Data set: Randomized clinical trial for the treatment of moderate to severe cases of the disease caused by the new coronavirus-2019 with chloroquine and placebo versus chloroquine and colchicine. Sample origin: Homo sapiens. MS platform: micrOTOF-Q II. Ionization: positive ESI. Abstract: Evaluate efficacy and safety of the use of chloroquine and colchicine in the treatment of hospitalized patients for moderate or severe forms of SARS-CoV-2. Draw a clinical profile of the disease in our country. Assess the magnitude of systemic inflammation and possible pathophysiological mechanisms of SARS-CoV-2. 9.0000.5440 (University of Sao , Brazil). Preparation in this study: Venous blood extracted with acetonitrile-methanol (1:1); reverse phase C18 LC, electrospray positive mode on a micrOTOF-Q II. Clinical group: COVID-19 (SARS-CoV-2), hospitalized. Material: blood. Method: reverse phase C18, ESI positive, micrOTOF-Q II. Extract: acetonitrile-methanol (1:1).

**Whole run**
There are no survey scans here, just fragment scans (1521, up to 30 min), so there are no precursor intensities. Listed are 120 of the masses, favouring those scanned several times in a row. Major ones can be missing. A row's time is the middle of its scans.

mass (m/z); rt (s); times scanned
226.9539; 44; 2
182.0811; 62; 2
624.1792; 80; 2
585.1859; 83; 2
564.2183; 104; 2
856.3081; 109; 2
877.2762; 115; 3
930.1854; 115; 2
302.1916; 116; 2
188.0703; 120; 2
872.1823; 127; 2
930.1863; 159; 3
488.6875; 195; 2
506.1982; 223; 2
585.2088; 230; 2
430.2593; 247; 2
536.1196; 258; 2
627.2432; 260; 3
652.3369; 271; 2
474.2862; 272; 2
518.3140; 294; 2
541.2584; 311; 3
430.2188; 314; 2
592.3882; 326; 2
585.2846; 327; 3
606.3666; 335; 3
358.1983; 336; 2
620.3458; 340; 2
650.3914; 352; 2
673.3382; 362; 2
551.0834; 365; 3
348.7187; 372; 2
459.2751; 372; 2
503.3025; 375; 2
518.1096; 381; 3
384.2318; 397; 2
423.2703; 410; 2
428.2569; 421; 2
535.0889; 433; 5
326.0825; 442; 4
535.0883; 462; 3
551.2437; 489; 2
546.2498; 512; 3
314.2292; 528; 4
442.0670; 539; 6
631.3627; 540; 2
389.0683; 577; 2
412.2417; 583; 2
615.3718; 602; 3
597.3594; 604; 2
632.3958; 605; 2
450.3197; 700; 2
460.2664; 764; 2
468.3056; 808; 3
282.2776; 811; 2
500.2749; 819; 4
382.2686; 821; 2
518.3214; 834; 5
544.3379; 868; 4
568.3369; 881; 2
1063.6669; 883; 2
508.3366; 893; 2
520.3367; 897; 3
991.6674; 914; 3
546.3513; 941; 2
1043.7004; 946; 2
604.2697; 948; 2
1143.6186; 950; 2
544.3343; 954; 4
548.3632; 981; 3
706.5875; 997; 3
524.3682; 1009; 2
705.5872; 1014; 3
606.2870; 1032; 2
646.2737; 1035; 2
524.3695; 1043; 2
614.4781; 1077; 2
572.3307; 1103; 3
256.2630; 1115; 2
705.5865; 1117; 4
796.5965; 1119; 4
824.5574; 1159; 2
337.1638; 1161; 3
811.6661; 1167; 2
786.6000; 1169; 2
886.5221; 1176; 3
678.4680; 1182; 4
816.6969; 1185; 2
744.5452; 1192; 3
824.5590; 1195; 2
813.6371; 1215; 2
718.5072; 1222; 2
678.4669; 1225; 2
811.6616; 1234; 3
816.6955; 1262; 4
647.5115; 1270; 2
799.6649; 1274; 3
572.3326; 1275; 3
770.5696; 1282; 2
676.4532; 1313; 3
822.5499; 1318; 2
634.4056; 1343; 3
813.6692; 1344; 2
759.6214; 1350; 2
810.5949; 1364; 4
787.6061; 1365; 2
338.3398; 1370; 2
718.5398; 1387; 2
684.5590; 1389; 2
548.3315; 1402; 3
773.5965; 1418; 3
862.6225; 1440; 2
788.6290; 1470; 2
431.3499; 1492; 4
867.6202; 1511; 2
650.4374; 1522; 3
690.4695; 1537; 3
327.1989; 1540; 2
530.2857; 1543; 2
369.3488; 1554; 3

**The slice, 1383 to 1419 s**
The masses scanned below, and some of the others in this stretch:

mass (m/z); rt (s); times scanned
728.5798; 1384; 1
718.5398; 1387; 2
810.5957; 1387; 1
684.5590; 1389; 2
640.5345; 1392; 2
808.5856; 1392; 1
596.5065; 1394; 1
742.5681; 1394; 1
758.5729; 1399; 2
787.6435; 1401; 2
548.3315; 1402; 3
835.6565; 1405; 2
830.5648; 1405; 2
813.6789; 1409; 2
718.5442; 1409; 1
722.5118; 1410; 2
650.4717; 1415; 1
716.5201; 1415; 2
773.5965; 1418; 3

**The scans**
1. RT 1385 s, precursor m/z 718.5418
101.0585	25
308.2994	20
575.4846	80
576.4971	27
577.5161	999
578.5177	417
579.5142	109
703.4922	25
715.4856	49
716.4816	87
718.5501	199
The ion is C39H77NO8P+.
Annotated peaks: 577.5161: C37H69O4+; 579.5142: C33H72O5P+

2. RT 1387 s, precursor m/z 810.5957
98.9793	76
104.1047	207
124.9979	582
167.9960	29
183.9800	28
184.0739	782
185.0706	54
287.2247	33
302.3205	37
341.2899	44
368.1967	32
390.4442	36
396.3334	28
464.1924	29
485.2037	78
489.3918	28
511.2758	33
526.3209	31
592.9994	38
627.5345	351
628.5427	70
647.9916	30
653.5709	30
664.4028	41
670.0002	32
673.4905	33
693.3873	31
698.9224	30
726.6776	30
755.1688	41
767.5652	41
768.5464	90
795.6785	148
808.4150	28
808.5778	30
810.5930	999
[M+H]+ of PC 38:4, C46H84NO8P (rule-based lipid annotation).
Annotated peaks: 124.9979: C2H6O4P+; 511.2758: C27H44O7P+; 627.5345: C41H71O4+; 768.5464: C43H79NO8P+ loss of C3H6; 810.5930: C46H85NO8P+ precursor

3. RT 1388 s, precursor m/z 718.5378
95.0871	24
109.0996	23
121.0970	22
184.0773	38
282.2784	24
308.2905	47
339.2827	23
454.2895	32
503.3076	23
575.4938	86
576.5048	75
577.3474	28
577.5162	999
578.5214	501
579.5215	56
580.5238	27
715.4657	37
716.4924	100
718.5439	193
Fragments are those of a phosphatidylethanolamine. Mass fits PE 34:1, C39H76NO8P, as [M+H]+.
Annotated peaks: 576.5048: C33H71NO4P+; 577.5162: C37H69O4+; 578.5214: C33H73NO4P+; 718.5439: C39H77NO8P+ precursor

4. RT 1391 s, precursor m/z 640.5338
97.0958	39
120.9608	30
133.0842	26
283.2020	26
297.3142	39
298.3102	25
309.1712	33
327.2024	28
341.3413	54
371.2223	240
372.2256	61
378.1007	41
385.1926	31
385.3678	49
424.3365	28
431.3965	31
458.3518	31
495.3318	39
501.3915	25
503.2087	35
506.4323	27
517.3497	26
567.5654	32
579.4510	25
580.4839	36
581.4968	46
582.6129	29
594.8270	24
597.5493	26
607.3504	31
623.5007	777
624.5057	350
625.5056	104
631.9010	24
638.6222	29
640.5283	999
Candidate ion formulas, none certain: C41H70NO4+, score 0.09. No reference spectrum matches.

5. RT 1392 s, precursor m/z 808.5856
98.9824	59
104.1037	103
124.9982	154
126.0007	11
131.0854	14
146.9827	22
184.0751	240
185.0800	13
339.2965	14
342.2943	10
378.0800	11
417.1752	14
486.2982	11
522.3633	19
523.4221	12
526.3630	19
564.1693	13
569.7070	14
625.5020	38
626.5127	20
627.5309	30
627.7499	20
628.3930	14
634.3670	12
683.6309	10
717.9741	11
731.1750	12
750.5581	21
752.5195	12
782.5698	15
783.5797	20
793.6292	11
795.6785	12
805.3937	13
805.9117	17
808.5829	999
Tentatively the lipid PC 38:5 (C46H82NO8P, [M+H]+).
Annotated peaks: 98.9824: H4O4P+; 124.9982: C2H6O4P+; 131.0854: C10H11+; 146.9827: C4H4O4P+; 184.0751: C12H10NO+; 486.2982: C25H45NO6P+; 526.3630: C29H53NO5P+; 627.5309: C41H71O4+; 628.3930: C33H59NO8P+; 752.5195: C42H75NO8P+ loss of C4H8; 782.5698: C44H81NO8P+ loss of C2H2; 808.5829: C46H83NO8P+ precursor

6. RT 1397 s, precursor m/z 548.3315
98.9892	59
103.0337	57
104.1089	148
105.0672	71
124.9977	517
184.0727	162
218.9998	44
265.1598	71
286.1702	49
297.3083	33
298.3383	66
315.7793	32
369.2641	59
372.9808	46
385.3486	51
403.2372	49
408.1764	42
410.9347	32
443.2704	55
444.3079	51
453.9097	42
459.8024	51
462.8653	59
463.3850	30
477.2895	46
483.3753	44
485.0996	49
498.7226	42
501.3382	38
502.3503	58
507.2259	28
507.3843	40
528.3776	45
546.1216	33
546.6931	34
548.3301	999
Best ion formula, uncertain: C27H51NO8P+.

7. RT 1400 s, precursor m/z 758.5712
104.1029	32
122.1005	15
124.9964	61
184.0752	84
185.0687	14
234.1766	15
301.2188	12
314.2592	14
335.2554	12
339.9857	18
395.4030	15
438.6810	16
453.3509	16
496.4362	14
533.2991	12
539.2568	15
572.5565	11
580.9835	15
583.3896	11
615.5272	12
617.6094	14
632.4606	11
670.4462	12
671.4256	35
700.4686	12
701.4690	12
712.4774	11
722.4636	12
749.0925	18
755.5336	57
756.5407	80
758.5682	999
Tentatively the lipid PC 34:2 (C42H80NO8P, [M+H]+).

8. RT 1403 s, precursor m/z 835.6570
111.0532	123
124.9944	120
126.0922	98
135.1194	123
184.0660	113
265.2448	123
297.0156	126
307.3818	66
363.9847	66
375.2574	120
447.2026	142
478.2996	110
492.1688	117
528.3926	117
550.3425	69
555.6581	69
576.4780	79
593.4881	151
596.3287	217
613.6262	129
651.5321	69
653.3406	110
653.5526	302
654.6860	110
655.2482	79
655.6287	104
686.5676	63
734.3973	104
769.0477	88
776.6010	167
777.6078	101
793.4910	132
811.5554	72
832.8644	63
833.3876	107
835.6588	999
Best ion formula, uncertain: C47H93N2NaO6P+. This ion alone may not settle the call.

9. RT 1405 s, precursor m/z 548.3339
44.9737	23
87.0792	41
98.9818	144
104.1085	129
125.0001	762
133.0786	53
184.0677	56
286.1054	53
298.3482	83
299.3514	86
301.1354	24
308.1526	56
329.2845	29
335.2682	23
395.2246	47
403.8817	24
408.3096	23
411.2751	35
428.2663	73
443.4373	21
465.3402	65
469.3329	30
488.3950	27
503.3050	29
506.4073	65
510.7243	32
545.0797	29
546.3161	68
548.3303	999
Best ion formula, uncertain: C27H51NO8P+.
Annotated peaks: 87.0792: C5H11O+; 125.0001: C2H6O4P+; 298.3482: C20H44N+; 548.3303: C27H51NO8P+ precursor

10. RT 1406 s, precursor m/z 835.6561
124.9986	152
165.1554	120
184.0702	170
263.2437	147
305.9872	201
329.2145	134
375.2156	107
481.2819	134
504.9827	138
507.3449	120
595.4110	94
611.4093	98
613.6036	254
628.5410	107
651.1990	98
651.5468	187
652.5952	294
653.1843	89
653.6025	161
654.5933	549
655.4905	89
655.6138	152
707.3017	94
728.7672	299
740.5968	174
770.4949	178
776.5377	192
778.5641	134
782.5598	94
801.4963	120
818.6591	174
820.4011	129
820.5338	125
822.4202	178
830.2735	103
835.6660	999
Tentatively the lipid SM 42:2;O2 (C47H93N2O6P, [M+Na]+). This ion alone may not settle the call.
Annotated peaks: 263.2437: C15H32N2Na+; 481.2819: C23H43N2NaO5P+; 595.4110: C32H61NaO6P+; 611.4093: C31H61N2NaO6P+; 835.6660: C47H93N2NaO6P+ precursor

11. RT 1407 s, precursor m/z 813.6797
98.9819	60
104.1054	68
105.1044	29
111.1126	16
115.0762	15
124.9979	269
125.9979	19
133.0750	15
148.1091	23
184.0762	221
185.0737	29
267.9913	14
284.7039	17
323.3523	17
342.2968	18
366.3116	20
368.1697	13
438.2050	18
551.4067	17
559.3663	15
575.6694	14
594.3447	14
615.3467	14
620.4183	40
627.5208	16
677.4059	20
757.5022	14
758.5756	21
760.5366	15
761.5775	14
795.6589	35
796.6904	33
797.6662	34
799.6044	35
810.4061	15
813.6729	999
Appears at about the same time as scan 10, and the two masses fit one molecule, C47H93N2O6P, as [M+Na]+ there and [M+H]+ here. Probably SM 42:2;O2, C47H93N2O6P, as [M+H]+.
Annotated peaks: 104.1054: C5H14NO+; 115.0762: C6H11O2+; 133.0750: C8H9N2+; 184.0762: C12H10NO+; 342.2968: C20H40NO3+; 627.5208: C36H72N2O4P+; 813.6729: C47H94N2O6P+ precursor

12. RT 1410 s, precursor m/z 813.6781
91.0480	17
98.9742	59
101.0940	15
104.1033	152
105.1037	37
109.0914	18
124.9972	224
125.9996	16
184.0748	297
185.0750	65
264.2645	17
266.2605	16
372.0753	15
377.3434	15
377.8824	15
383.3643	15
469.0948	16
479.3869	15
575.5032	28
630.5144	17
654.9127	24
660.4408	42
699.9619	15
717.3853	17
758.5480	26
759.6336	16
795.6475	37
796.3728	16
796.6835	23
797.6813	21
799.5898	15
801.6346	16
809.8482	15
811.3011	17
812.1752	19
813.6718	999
Comes out with scan 10, and the two masses fit one molecule, C47H93N2O6P, as [M+Na]+ there and [M+H]+ here. sphingomyelin; SM 42:2;O2; C47H93N2O6P; [M+H]+.
Annotated peaks: 124.9972: C4HN2O3+; 184.0748: C12H10NO+; 377.3434: C25H45O2+; 630.5144: C36H73NO5P+; 759.6336: C43H88N2O6P+ loss of C4H6

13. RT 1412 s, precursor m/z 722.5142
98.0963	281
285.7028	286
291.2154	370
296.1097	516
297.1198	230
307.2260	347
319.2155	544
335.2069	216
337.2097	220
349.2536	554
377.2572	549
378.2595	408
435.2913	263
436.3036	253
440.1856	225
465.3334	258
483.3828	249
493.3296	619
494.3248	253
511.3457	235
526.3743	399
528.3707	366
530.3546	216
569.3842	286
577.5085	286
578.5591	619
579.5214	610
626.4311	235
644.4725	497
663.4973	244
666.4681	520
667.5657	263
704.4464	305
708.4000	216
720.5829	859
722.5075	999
Precursor loses C6H6 to 644.4725. By mass alone: 98.0963 C6H12N+. No formula scored well. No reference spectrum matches.

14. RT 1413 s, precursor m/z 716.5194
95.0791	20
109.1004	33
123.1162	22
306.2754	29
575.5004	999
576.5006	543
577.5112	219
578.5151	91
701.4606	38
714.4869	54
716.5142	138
PE 34:2, C39H74NO8P, [M+H]+; phosphatidylethanolamine by its class-specific fragments. Sum composition; the individual chains are not resolved.
Annotated peaks: 575.5004: C37H67O4+; 716.5142: C39H75NO8P+ precursor

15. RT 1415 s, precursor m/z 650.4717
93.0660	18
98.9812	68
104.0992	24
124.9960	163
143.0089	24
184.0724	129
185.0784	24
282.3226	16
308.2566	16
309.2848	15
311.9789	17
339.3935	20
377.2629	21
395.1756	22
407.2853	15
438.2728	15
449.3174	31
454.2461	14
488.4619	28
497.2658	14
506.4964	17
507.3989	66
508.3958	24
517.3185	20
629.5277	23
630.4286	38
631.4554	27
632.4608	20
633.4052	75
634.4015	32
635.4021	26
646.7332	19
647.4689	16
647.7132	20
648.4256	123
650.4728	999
Fragments are those of a phosphatidylcholine. Mass fits PC 26:0, C34H68NO8P, as [M+H]+.
Annotated peaks: 143.0089: C2H8O5P+; 184.0724: C5H15NO4P+; 308.2566: C19H34NO2+; 506.4964: C33H64NO2+; 632.4608: C34H67NO7P+ loss of H2O; 650.4728: C34H69NO8P+ precursor

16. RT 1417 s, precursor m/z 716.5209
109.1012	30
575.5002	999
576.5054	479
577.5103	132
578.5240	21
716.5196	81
PE 34:2, C39H74NO8P, [M+H]+; phosphatidylethanolamine by its class-specific fragments.
Annotated peaks: 575.5002: C37H67O4+; 716.5196: C39H75NO8P+ precursor

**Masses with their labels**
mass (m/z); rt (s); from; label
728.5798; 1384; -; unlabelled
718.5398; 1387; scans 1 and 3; PE 34:1, C39H76NO8P [M+H]+
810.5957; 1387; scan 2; PC 38:4, C46H84NO8P [M+H]+
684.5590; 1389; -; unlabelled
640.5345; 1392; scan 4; unlabelled
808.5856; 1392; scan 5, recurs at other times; tentatively PC 38:5, C46H82NO8P [M+H]+ (perhaps background, or a peak's tail)
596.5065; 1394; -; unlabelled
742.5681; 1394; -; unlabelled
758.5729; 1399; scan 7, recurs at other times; tentatively PC 34:2, C42H80NO8P [M+H]+ (perhaps background, or a peak's tail)
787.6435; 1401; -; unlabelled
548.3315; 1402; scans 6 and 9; tentatively C27H51NO8P+
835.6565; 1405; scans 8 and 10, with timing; probably [M+Na]+ of the molecule that gives 813.6789 (likely SM 42:2;O2)
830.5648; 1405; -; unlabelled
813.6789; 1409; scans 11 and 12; likely SM 42:2;O2, C47H93N2O6P [M+H]+
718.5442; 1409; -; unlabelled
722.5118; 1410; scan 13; unlabelled
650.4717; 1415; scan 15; PC 26:0, C34H68NO8P [M+H]+
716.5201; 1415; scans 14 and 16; PE 34:2, C39H74NO8P [M+H]+
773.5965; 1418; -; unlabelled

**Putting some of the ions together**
- At 1409 s, 2 masses probably come from one molecule, likely SM 42:2;O2 (C47H93N2O6P): 813.6789 [M+H]+ and 835.6565 [M+Na]+.